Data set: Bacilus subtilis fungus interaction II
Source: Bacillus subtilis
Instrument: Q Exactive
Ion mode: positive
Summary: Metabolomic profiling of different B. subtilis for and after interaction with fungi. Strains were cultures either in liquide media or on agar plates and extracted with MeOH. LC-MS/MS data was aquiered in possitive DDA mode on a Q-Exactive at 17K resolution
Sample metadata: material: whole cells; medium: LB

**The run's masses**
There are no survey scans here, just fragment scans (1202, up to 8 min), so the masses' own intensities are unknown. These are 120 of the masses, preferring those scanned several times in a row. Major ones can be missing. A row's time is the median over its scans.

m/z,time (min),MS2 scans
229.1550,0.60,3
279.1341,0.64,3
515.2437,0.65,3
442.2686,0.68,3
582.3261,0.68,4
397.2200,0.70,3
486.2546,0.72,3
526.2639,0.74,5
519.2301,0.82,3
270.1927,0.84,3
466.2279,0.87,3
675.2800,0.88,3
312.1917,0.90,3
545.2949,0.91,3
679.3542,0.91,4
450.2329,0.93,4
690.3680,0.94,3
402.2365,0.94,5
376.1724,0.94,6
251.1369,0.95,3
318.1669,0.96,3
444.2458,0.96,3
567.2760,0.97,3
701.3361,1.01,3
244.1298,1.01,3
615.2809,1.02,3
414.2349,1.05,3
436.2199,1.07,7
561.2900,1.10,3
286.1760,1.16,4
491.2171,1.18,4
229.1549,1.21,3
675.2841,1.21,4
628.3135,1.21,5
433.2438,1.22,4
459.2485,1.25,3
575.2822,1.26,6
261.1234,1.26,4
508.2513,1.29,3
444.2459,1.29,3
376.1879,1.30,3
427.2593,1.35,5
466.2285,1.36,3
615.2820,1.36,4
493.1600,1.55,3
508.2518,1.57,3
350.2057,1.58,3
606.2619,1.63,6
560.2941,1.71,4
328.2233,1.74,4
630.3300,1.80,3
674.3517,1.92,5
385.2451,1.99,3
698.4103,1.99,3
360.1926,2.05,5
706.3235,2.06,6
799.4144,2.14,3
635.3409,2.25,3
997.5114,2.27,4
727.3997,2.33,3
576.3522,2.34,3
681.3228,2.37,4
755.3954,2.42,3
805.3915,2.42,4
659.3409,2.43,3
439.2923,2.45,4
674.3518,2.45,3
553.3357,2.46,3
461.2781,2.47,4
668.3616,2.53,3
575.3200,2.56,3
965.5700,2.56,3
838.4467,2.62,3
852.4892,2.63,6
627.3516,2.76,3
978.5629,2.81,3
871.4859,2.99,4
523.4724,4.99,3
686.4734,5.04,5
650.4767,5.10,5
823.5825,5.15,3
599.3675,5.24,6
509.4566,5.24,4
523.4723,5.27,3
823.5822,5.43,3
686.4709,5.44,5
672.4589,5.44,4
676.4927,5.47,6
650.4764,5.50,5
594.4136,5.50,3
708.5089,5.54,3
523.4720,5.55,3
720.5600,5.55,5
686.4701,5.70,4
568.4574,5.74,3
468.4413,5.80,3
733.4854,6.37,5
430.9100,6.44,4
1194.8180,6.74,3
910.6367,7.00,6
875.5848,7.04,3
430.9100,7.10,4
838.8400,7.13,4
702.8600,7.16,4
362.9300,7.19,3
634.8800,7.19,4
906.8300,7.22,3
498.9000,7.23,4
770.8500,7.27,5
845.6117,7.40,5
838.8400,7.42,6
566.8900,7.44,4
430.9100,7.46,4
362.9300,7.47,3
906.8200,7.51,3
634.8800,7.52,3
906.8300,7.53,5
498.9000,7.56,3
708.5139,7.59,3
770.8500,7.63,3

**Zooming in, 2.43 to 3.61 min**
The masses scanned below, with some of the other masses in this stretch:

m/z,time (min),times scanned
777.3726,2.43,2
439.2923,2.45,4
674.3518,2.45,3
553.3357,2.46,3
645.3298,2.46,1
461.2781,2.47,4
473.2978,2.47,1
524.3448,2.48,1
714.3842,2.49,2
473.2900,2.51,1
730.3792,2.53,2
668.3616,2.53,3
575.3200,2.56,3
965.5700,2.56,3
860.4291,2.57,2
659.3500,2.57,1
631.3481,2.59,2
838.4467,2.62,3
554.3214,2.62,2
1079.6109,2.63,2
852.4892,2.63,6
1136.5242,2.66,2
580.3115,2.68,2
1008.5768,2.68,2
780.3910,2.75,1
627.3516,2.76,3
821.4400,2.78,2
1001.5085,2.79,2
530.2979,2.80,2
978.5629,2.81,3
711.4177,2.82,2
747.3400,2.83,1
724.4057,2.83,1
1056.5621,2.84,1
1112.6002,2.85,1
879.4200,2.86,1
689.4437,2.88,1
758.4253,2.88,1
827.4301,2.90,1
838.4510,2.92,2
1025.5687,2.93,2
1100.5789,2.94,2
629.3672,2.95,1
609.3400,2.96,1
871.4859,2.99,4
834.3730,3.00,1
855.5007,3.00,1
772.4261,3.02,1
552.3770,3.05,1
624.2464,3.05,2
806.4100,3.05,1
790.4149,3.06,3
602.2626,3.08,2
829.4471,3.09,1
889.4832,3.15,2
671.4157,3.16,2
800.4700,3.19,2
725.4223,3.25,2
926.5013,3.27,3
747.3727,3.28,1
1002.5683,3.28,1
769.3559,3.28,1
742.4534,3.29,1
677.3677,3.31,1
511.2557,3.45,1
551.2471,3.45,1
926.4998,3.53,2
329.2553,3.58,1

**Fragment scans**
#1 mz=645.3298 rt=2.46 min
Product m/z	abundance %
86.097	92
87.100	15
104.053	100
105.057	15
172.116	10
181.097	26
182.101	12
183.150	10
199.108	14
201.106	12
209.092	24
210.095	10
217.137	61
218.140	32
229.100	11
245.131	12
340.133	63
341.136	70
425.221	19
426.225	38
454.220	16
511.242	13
Likely formula C28H48N6O9S ([M+H]+, ion C28H49N6O9S+).
Peak formulas, by exact mass: 454.220: C21H32N3O8+ | 426.225: C20H32N3O7+ | 245.131: C11H21N2O2S+ | 229.100: C10H17N2O2S+ | 218.140: C11H16N5+ | 217.137: C10H21N2OS+ | 209.092: C10H13N2O3+ | 201.106: C9H17N2OS+ | 199.108: C9H15N2O3+ | 183.150: C10H19N2O+ | 181.097: C9H13N2O2+ | 172.116: C9H18NS+ | 104.053: C4H10NS+ | 86.097: C5H12N+

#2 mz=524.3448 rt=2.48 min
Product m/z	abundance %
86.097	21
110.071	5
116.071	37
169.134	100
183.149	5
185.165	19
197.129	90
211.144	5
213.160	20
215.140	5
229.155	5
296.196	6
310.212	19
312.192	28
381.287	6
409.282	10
Tentatively CC(C)CC(NC(=O)C(N)C(C)C)C(=O)N1CCCC1C(=O)NC(C(=O)N1CCCC1C(=O)O)C(C)C or a related isomer (C26H45N5O6, [M+H]+). Likely class: Polypeptides.
Peak formulas, by exact mass: 409.282: C21H37N4O4+ | 381.287: C20H37N4O3+ | 312.192: C15H26N3O4+ | 310.212: C16H28N3O3+ | 296.196: C15H26N3O3+ | 229.155: C11H21N2O3+ | 215.140: C10H19N2O3+ | 213.160: C11H21N2O2+ | 211.144: C11H19N2O2+ | 197.129: C10H17N2O2+ | 185.165: C10H21N2O+ | 183.149: C10H19N2O+ | 169.134: C9H17N2O+ | 116.071: C5H10NO2+ | 110.071: C5H8N3+ | 86.097: C5H12N+

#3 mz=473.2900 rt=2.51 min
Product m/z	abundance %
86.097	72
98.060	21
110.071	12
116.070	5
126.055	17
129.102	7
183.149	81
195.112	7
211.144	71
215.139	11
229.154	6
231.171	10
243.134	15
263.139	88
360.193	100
Fragments with one fitting formula: 129.102 C6H13N2O+, 126.055 C6H8NO2+, 110.071 C5H8N3+, 98.060 C5H8NO+, 86.097 C5H12N+. Possible markers: 86.097 (leucine or isoleucine immonium).

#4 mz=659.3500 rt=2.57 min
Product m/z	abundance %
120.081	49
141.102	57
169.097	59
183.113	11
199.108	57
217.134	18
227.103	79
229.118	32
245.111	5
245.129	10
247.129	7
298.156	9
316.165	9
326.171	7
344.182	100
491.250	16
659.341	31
Fragments with one fitting formula: 169.097 C8H13N2O2+, 141.102 C7H13N2O+, 120.081 C8H10N+. Possible markers: 120.081 (phenylalanine immonium).

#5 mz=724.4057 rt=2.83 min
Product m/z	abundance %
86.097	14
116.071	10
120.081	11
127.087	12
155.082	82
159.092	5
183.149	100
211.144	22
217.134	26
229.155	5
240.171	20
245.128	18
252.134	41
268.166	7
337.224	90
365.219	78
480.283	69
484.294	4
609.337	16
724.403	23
Likely formula C37H53N7O8 ([M+H]+, ion C37H54N7O8+). Likely class: Polypeptides.
Candidates for C37H53N7O8 [M+H]+, with the chance of each: CCC(C)C(NC(=O)C1CCCN1C(=O)CNC(=O)C1CCCN1C(=O)C(Cc1ccccc1)NC(=O)C1CCCN1)C(=O)N1CCCC1C(=O)O (in silico) (9%) | CC(C)CC(NC(=O)C1CCCN1C(=O)CNC(=O)C1CCCN1C(=O)C(Cc1ccccc1)NC(=O)C1CCCN1)C(=O)N1CCCC1C(=O)O (in silico) (3%) | not listed (88%)
Peak formulas, by exact mass: 724.403: precursor | 484.294: C26H38N5O4+ | 480.283: C23H38N5O6+ | 268.166: C13H22N3O3+ | 252.134: C12H18N3O3+ | 245.128: C14H17N2O2+ | 240.171: C12H22N3O2+ | 229.155: C11H21N2O3+ | 217.134: C13H17N2O+ | 211.144: C11H19N2O2+ | 183.149: C10H19N2O+ | 159.092: C10H11N2+ | 155.082: C7H11N2O2+ | 127.087: C6H11N2O+ | 120.081: C8H10N+ | 116.071: C5H10NO2+ | 86.097: C5H12N+

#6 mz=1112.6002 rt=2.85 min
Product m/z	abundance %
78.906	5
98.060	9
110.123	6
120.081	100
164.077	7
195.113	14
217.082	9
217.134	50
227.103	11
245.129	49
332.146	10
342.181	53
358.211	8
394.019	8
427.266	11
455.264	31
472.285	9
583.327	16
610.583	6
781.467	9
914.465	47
Fragments with one fitting formula: 120.081 C8H10N+, 98.060 C5H8NO+. Possible markers: 120.081 (phenylalanine immonium).

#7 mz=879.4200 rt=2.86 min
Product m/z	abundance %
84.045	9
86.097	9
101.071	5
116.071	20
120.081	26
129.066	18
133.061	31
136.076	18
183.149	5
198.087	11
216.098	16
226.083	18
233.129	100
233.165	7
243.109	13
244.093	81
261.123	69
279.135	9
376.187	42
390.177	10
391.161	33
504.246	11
Likely formula C43H58N8O12 ([M+H]+, ion C43H59N8O12+).
Peak formulas, by exact mass: 261.123: C14H17N2O3+ | 244.093: C9H14N3O5+ | 243.109: C9H15N4O4+ | 233.165: C14H21N2O+ | 233.129: C13H17N2O2+ | 226.083: C9H12N3O4+ | 216.098: C8H14N3O4+ | 198.087: C8H12N3O3+ | 183.149: C10H19N2O+ | 136.076: C8H10NO+ | 133.061: C4H9N2O3+ | 129.066: C5H9N2O2+ | 120.081: C8H10N+ | 116.071: C5H10NO2+ | 101.071: C4H9N2O+ | 86.097: C5H12N+ | 84.045: C4H6NO+

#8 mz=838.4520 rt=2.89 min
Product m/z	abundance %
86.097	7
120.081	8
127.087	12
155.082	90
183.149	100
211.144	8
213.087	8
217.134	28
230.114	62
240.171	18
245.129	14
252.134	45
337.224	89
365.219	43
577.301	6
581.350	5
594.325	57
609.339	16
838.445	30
Likely formula C41H59N9O10 ([M+H]+, ion C41H60N9O10+). Likely class: Peptidomimetics.
Candidates for C41H59N9O10 [M+H]+, with the chance of each: CCC(C)C(NC(=O)C1CCCN1C(=O)CNC(=O)C1CCCN1C(=O)C(Cc1ccccc1)NC(=O)C1CCCN1)C(=O)N1CCCC1C(=O)NC(CC(N)=O)C(=O)O (45%) | CC(C)CC(NC(=O)C1CCCN1C(=O)CNC(=O)C1CCCN1C(=O)C(Cc1ccccc1)NC(=O)C1CCCN1)C(=O)N1CCCC1C(=O)NC(CC(N)=O)C(=O)O (in silico) (4%) | not listed (51%)
Peak formulas, by exact mass: 838.445: precursor | 594.325: C27H44N7O8+ | 252.134: C12H18N3O3+ | 245.129: C14H17N2O2+ | 240.171: C12H22N3O2+ | 230.114: C9H16N3O4+ | 217.134: C13H17N2O+ | 213.087: C9H13N2O4+ | 211.144: C11H19N2O2+ | 183.149: C10H19N2O+ | 155.082: C7H11N2O2+ | 127.087: C6H11N2O+ | 120.081: C8H10N+ | 86.097: C5H12N+

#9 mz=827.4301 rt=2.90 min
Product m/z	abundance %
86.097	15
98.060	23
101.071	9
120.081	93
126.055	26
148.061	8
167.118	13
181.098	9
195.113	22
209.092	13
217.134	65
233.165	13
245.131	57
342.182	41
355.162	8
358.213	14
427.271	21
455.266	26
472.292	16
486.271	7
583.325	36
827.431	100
Likely formula C40H58N8O11 ([M+H]+, ion C40H59N8O11+).
Peak formulas, by exact mass: 827.431: precursor | 358.213: C20H28N3O3+ | 342.182: C19H24N3O3+ | 233.165: C14H21N2O+ | 217.134: C13H17N2O+ | 209.092: C10H13N2O3+ | 195.113: C10H15N2O2+ | 181.098: C9H13N2O2+ | 167.118: C9H15N2O+ | 148.061: C5H10NO4+ | 126.055: C6H8NO2+ | 120.081: C8H10N+ | 101.071: C4H9N2O+ | 98.060: C5H8NO+ | 86.097: C5H12N+

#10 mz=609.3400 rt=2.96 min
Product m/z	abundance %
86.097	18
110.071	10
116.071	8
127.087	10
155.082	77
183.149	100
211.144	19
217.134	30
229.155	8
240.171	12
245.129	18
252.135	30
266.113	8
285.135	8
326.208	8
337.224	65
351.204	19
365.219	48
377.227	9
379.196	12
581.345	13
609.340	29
Ion formula probably C32H45N6O6+.
Peak formulas, by exact mass: 609.340: precursor | 581.345: C31H45N6O5+ (loss of CO) | 365.219: C18H29N4O4+ | 351.204: C17H27N4O4+ | 337.224: C17H29N4O3+ | 326.208: C16H28N3O4+ | 285.135: C15H17N4O2+ | 266.113: C12H16N3O4+ | 252.135: C12H18N3O3+ | 245.129: C14H17N2O2+ | 240.171: C12H22N3O2+ | 229.155: C11H21N2O3+ | 217.134: C13H17N2O+ | 211.144: C11H19N2O2+ | 183.149: C10H19N2O+ | 155.082: C7H11N2O2+ | 127.087: C6H11N2O+ | 116.071: C5H10NO2+ | 110.071: C5H8N3+ | 86.097: C5H12N+

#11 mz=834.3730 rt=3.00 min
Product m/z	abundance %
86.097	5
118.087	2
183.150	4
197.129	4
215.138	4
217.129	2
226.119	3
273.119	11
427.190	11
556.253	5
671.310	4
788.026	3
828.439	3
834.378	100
Fragments with one fitting formula: 118.087 C5H12NO2+, 86.097 C5H12N+. Possible markers: 86.097 (leucine or isoleucine immonium).

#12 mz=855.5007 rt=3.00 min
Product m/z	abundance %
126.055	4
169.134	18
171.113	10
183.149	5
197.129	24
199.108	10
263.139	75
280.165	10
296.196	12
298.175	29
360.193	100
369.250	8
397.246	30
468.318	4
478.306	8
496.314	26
Tentatively CC(C)C(NC(=O)C(NC(=O)C1CCCN1C(=O)C(N)C(C)O)C(C)C)C(=O)NC(C(=O)N1CCCC1C(=O)N1CCCC1C(=O)NC(Cc1ccccc1)C(=O)O)C(C)C or a related isomer (C43H66N8O10, [M+H]+). Likely class: Polypeptides.
Peak formulas, by exact mass: 478.306: C29H40N3O3+ | 263.139: C14H19N2O3+ | 199.108: C9H15N2O3+ | 197.129: C10H17N2O2+ | 183.149: C10H19N2O+ | 171.113: C8H15N2O2+ | 169.134: C9H17N2O+ | 126.055: C6H8NO2+

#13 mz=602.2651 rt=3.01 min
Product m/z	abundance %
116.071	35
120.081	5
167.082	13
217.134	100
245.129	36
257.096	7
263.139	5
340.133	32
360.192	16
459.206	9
Likely formula C29H39N5O7S ([M+H]+, ion C29H40N5O7S+).
Candidates for C29H39N5O7S [M+H]+, with the chance of each: CSCCC(NC(=O)C1CCC(=O)N1)C(=O)N1CCCC1C(=O)NC(Cc1ccccc1)C(=O)N1CCCC1C(=O)O (in silico) (22%) | not listed (78%)
Peak formulas, by exact mass: 459.206: C23H31N4O4S+ | 340.133: C15H22N3O4S+ | 263.139: C14H19N2O3+ | 245.129: C14H17N2O2+ | 217.134: C13H17N2O+ | 167.082: C8H11N2O2+ | 120.081: C8H10N+ | 116.071: C5H10NO2+

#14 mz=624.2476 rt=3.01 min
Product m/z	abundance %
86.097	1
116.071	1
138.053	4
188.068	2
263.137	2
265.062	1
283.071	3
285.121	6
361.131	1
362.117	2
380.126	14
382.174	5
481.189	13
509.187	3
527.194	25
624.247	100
Appears at about the same time as scan 13, and together they fit one molecule, C29H39N5O7S, as [M+H]+ there and [M+Na]+ here. So this ion is probably C29H39N5NaO7S+.
Candidates for C29H39N5O7S [M+Na]+, with the chance of each: CSCCC(NC(=O)C1CCC(=O)N1)C(=O)N1CCCC1C(=O)NC(Cc1ccccc1)C(=O)N1CCCC1C(=O)O (in silico) (18%) | not listed (82%)
Peak formulas, by exact mass: 624.247: precursor | 527.194: C24H32N4NaO6S+ (loss of C5H7NO) | 509.187: C26H29N4O5S+ | 285.121: C14H18N2NaO3+ | 263.137: C12H20N2NaO3+ | 188.068: C9H11NNaO2+ | 138.053: C5H9NNaO2+ | 116.071: C5H10NO2+ | 86.097: C5H12N+

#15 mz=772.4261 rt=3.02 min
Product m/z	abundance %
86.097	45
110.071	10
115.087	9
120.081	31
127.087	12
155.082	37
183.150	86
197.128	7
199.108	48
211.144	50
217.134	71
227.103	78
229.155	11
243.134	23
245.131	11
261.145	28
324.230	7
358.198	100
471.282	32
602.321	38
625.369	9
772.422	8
Likely formula C38H57N7O10 ([M+H]+, ion C38H58N7O10+). Likely class: Carboxylic acids and derivatives.
Peak formulas, by exact mass: 772.422: precursor | 471.282: C22H39N4O7+ | 324.230: C17H30N3O3+ | 261.145: C11H21N2O5+ | 243.134: C11H19N2O4+ | 229.155: C11H21N2O3+ | 227.103: C10H15N2O4+ | 217.134: C13H17N2O+ | 211.144: C11H19N2O2+ | 199.108: C9H15N2O3+ | 183.150: C10H19N2O+ | 155.082: C7H11N2O2+ | 127.087: C6H11N2O+ | 120.081: C8H10N+ | 115.087: C5H11N2O+ | 110.071: C5H8N3+ | 86.097: C5H12N+

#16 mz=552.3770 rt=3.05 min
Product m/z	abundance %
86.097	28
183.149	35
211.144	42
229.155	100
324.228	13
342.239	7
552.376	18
Likely formula C28H49N5O6 ([M+H]+, ion C28H50N5O6+).
Candidates for C28H49N5O6 [M+H]+, with the chance of each: CC(C)CC(N)C(=O)N1CCCC1C(=O)NC(CC(C)C)C(=O)N1CCCC1C(=O)NC(CC(C)C)C(=O)O (33%) | CCC(C)C(N)C(=O)N1CCCC1C(=O)NC(C(=O)N1CCCC1C(=O)NC(C(=O)O)C(C)CC)C(C)CC (in silico) (10%) | not listed (57%)
Peak formulas, by exact mass: 552.376: precursor | 342.239: C17H32N3O4+ | 324.228: C17H30N3O3+ | 229.155: C11H21N2O3+ | 211.144: C11H19N2O2+ | 183.149: C10H19N2O+ | 86.097: C5H12N+

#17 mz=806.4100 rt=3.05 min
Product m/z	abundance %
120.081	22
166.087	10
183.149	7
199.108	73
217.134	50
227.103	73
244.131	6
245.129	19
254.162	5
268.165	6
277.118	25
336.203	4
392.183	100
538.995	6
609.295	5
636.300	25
Likely formula C41H55N7O10 ([M+H]+, ion C41H56N7O10+). Likely class: Carboxylic acids and derivatives.
Peak formulas, by exact mass: 636.300: C28H42N7O10+ | 277.118: C14H17N2O4+ | 268.165: C13H22N3O3+ | 254.162: C11H20N5O2+ | 245.129: C14H17N2O2+ | 244.131: C11H14N7+ | 227.103: C10H15N2O4+ | 217.134: C13H17N2O+ | 199.108: C9H15N2O3+ | 183.149: C10H19N2O+ | 166.087: C9H12NO2+ | 120.081: C8H10N+

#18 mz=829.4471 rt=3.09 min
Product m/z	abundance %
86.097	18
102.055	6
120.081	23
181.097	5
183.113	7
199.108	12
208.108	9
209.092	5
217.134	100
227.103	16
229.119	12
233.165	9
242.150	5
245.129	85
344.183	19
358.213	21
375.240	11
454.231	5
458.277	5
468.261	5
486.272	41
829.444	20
Likely formula C40H60N8O11 ([M+H]+, ion C40H61N8O11+). Likely class: Polypeptides.
Peak formulas, by exact mass: 829.444: precursor | 358.213: C20H28N3O3+ | 245.129: C14H17N2O2+ | 242.150: C11H20N3O3+ | 233.165: C14H21N2O+ | 229.119: C10H17N2O4+ | 227.103: C10H15N2O4+ | 217.134: C13H17N2O+ | 209.092: C10H13N2O3+ | 208.108: C10H14N3O2+ | 199.108: C9H15N2O3+ | 183.113: C9H15N2O2+ | 181.097: C9H13N2O2+ | 120.081: C8H10N+ | 102.055: C4H8NO2+ | 86.097: C5H12N+

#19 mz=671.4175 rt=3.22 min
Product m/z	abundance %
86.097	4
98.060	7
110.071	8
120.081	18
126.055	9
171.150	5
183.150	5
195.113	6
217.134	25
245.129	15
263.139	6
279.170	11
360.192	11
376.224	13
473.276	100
Likely formula C35H54N6O7 ([M+H]+, ion C35H55N6O7+). Likely class: Polypeptides.
Candidates for C35H54N6O7 [M+H]+, with the chance of each: CC(C)CC(NC(=O)C(Cc1ccccc1)NC(=O)C1CCCN1C(=O)C1CCCN1C(=O)C(NC(=O)C(N)C(C)C)C(C)C)C(=O)O (47%) | CCC(C)C(NC(=O)C(Cc1ccccc1)NC(=O)C1CCCN1C(=O)C1CCCN1C(=O)C(NC(=O)C(N)C(C)C)C(C)C)C(=O)O (in silico) (3%) | not listed (50%)
Peak formulas, by exact mass: 473.276: C25H37N4O5+ | 376.224: C20H30N3O4+ | 360.192: C19H26N3O4+ | 279.170: C15H23N2O3+ | 263.139: C14H19N2O3+ | 245.129: C14H17N2O2+ | 217.134: C13H17N2O+ | 195.113: C10H15N2O2+ | 183.150: C10H19N2O+ | 171.150: C9H19N2O+ | 126.055: C6H8NO2+ | 120.081: C8H10N+ | 110.071: C5H8N3+ | 98.060: C5H8NO+ | 86.097: C5H12N+

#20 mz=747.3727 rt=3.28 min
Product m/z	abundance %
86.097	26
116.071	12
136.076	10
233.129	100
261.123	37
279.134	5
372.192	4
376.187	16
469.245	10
Likely formula C39H50N6O9 ([M+H]+, ion C39H51N6O9+). Likely class: Polypeptides.
Candidates for C39H50N6O9 [M+H]+, with the chance of each: CC(C)CC(NC(=O)C(Cc1ccccc1)NC(=O)C1CCC(=O)N1)C(=O)N1CCCC1C(=O)NC(Cc1ccc(O)cc1)C(=O)N1CCCC1C(=O)O (in silico) (18%) | not listed (82%)
Peak formulas, by exact mass: 376.187: C19H26N3O5+ | 372.192: C20H26N3O4+ | 279.134: C14H19N2O4+ | 261.123: C14H17N2O3+ | 233.129: C13H17N2O2+ | 136.076: C8H10NO+ | 116.071: C5H10NO2+ | 86.097: C5H12N+

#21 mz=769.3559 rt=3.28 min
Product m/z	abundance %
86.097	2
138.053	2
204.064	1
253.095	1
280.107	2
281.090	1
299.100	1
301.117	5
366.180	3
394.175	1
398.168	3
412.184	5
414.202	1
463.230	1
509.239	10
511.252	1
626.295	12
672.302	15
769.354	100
Elutes with scan 20, and together they fit one molecule, C39H50N6O9, as [M+H]+ there and [M+Na]+ here. That would make the ion C39H50N6NaO9+.
Peak formulas, by exact mass: 769.354: precursor | 626.295: C33H41N5NaO6+ | 366.180: C19H25N3NaO3+ | 280.107: C14H15N3NaO2+ | 253.095: C13H14N2NaO2+ | 204.064: C9H11NNaO3+ | 138.053: C5H9NNaO2+ | 86.097: C5H12N+

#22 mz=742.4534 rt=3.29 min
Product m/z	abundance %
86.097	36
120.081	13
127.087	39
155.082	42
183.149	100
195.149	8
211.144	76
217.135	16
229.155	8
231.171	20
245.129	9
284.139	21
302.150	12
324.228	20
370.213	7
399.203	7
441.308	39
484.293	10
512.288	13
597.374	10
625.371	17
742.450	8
Likely formula C38H59N7O8 ([M+H]+, ion C38H60N7O8+). Likely class: Polypeptides.
Candidates for C38H59N7O8 [M+H]+, with the chance of each: CCC(C)C(NC(=O)C(NC(=O)C1CCCN1C(=O)C(Cc1ccccc1)NC(=O)C1CCCN1C(=O)CN)C(C)CC)C(=O)NC(C(=O)O)C(C)C (48%) | CCC(C)C(NC(=O)C1CCCN1C(=O)C(Cc1ccccc1)NC(=O)C1CCCN1C(=O)CN)C(=O)NC(CC(C)C)C(=O)NC(C(=O)O)C(C)C (12%) | not listed (40%)
Peak formulas, by exact mass: 742.450: precursor | 625.371: C33H49N6O6+ | 512.288: C27H38N5O5+ | 441.308: C22H41N4O5+ | 370.213: C21H28N3O3+ | 324.228: C17H30N3O3+ | 302.150: C16H20N3O3+ | 284.139: C16H18N3O2+ | 245.129: C14H17N2O2+ | 231.171: C11H23N2O3+ | 229.155: C11H21N2O3+ | 217.135: C13H17N2O+ | 211.144: C11H19N2O2+ | 195.149: C11H19N2O+ | 183.149: C10H19N2O+ | 155.082: C7H11N2O2+ | 127.087: C6H11N2O+ | 120.081: C8H10N+ | 86.097: C5H12N+

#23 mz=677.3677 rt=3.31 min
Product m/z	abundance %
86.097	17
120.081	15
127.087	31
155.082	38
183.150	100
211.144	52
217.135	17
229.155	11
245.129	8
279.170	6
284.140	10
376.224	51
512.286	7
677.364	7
Likely formula C36H48N6O7 ([M+H]+, ion C36H49N6O7+). Likely class: Polypeptides.
Peak formulas, by exact mass: 677.364: precursor | 512.286: C27H38N5O5+ | 376.224: C20H30N3O4+ | 284.140: C16H18N3O2+ | 245.129: C14H17N2O2+ | 229.155: C11H21N2O3+ | 217.135: C13H17N2O+ | 211.144: C11H19N2O2+ | 183.150: C10H19N2O+ | 155.082: C7H11N2O2+ | 127.087: C6H11N2O+ | 120.081: C8H10N+ | 86.097: C5H12N+

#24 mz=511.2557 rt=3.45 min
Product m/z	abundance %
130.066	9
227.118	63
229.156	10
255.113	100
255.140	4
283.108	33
Likely formula C27H34N4O6 ([M+H]+, ion C27H35N4O6+).
Peak formulas, by exact mass: 283.108: C16H15N2O3+ | 255.140: C17H19O2+ | 255.113: C15H15N2O2+ | 229.156: C11H21N2O3+ | 227.118: C14H15N2O+ | 130.066: C9H8N+

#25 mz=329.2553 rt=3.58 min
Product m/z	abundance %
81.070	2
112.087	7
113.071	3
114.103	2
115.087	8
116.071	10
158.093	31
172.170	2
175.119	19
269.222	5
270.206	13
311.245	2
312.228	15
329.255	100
Level 2: C10:0 N-Acyl Arginine | C16H32N4O3 | [M+H]+ | CCCCCCCCCC(=O)NC(CCCN=C(N)N)C(=O)O.
Peak formulas, by exact mass: 329.255: precursor | 312.228: C16H30N3O3+ (loss of NH3) | 311.245: C16H31N4O2+ (loss of H2O) | 270.206: C15H28NO3+ (piece *CCCC(NC(=O)CCCCCCCCC)C(=O)O) | 175.119: C6H15N4O2+ (piece *NC(CCCN=C(N)N)C(=O)O) | 172.170: C10H22NO+ (piece *NC(=O)CCCCCCCCC) | 158.093: C6H12N3O2+ (piece *C(CCCN=C(N)N)C(=O)O) | 116.071: C5H10NO2+ | 115.087: C5H11N2O+ | 114.103: C5H12N3+ | 113.071: C5H9N2O+ | 112.087: C5H10N3+ | 81.070: C6H9+

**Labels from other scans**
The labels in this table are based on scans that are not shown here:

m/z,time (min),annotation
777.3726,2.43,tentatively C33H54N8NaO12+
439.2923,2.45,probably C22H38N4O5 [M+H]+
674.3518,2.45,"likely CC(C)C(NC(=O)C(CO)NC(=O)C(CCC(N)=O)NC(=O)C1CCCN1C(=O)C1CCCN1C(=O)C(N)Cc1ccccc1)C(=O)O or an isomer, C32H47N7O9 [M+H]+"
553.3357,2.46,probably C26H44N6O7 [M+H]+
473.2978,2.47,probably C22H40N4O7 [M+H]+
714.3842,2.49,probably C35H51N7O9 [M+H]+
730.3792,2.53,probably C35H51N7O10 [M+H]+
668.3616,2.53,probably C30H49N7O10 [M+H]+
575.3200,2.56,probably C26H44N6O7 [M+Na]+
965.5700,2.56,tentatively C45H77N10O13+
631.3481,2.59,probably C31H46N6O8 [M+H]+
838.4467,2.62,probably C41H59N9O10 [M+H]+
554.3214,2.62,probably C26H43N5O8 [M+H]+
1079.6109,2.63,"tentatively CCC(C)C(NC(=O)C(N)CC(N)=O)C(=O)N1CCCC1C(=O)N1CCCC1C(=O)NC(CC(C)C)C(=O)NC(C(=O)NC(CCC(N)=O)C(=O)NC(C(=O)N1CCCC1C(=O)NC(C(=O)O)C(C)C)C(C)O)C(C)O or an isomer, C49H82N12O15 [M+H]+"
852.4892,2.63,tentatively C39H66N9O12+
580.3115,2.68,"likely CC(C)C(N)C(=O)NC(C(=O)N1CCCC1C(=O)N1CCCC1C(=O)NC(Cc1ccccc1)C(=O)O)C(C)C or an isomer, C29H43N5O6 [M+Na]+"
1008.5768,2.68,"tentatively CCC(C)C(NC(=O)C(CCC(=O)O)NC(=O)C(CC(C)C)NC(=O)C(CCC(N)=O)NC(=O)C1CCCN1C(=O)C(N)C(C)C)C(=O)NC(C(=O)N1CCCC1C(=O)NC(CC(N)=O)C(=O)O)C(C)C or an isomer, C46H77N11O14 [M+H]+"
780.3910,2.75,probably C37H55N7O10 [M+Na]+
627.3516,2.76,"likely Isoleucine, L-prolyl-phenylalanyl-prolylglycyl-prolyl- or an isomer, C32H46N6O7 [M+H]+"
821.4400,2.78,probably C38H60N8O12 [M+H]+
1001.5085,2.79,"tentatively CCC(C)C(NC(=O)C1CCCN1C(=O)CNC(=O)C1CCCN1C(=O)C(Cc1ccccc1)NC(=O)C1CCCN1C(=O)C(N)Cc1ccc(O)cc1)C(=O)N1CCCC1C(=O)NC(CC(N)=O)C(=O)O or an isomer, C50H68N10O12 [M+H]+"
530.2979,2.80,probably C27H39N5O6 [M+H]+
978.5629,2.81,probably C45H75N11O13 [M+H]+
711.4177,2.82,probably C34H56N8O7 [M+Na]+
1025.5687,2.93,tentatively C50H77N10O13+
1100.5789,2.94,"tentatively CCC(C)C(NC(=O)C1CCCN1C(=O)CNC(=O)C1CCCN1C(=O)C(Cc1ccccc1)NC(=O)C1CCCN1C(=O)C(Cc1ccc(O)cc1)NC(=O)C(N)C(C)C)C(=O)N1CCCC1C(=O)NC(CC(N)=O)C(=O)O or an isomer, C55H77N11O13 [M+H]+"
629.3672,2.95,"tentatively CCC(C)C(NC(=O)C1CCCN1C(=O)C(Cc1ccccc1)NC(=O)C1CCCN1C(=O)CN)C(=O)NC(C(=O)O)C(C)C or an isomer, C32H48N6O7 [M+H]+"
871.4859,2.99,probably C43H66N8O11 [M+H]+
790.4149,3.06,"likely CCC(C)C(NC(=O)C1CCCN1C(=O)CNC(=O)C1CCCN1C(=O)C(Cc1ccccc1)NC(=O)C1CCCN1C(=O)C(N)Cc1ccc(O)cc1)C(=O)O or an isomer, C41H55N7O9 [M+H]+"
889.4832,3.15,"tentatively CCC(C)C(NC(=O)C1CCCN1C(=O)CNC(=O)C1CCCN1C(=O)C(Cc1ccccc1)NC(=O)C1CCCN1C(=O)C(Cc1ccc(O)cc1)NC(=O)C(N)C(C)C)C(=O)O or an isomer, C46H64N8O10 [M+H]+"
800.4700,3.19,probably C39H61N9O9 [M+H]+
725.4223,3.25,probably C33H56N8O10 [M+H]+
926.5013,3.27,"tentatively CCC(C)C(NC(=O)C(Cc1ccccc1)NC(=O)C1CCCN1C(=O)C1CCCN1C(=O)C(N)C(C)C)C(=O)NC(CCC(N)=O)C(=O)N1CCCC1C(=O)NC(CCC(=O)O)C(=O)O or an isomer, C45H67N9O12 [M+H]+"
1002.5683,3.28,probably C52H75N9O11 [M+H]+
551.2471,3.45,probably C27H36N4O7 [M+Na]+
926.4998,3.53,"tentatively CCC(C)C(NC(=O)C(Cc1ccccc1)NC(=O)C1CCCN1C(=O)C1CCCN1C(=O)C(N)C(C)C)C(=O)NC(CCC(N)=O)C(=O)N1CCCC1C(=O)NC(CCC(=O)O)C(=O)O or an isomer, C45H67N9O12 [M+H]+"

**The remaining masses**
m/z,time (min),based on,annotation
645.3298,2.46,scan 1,probably C28H48N6O9S [M+H]+
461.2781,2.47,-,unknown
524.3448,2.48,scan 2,"tentatively CC(C)CC(NC(=O)C(N)C(C)C)C(=O)N1CCCC1C(=O)NC(C(=O)N1CCCC1C(=O)O)C(C)C or an isomer, C26H45N5O6 [M+H]+"
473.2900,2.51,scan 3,unknown
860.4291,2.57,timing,probably [M+Na]+ of the molecule that gives 838.4467 (C41H59N9O10)
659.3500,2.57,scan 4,unknown
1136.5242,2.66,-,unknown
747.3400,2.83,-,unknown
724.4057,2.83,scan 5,probably C37H53N7O8 [M+H]+
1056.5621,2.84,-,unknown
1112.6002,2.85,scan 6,unknown
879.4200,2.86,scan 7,probably C43H58N8O12 [M+H]+
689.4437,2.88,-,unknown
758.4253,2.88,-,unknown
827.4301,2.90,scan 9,probably C40H58N8O11 [M+H]+
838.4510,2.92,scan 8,probably C41H59N9O10 [M+H]+
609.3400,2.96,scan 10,tentatively C32H45N6O6+
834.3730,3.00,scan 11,unknown
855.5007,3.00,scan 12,"tentatively CC(C)C(NC(=O)C(NC(=O)C1CCCN1C(=O)C(N)C(C)O)C(C)C)C(=O)NC(C(=O)N1CCCC1C(=O)N1CCCC1C(=O)NC(Cc1ccccc1)C(=O)O)C(C)C or an isomer, C43H66N8O10 [M+H]+"
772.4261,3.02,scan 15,probably C38H57N7O10 [M+H]+
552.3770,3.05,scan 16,probably C28H49N5O6 [M+H]+
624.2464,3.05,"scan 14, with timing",probably [M+Na]+ of the molecule that gives 602.2626 (C29H39N5O7S)
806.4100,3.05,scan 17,probably C41H55N7O10 [M+H]+
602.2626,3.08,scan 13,probably C29H39N5O7S [M+H]+
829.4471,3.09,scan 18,probably C40H60N8O11 [M+H]+
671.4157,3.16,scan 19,probably C35H54N6O7 [M+H]+
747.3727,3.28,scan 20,probably C39H50N6O9 [M+H]+
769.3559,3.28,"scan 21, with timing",probably [M+Na]+ of the molecule that gives 747.3727 (C39H50N6O9)
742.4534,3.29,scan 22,probably C38H59N7O8 [M+H]+
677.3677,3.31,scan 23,probably C36H48N6O7 [M+H]+
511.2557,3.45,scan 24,probably C27H34N4O6 [M+H]+
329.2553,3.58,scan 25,"putatively C10:0 N-Acyl Arginine, C16H32N4O3 [M+H]+"

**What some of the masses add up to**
- At 2.62 min, 2 masses probably come from one molecule, C41H59N9O10: 838.4467 [M+H]+ and 860.4291 [M+Na]+.
- At 3.08 min, 2 masses probably come from one molecule, C29H39N5O7S: 602.2626 [M+H]+ and 624.2464 [M+Na]+.
- At 3.28 min, 2 masses probably come from one molecule, C39H50N6O9: 747.3727 [M+H]+ and 769.3559 [M+Na]+.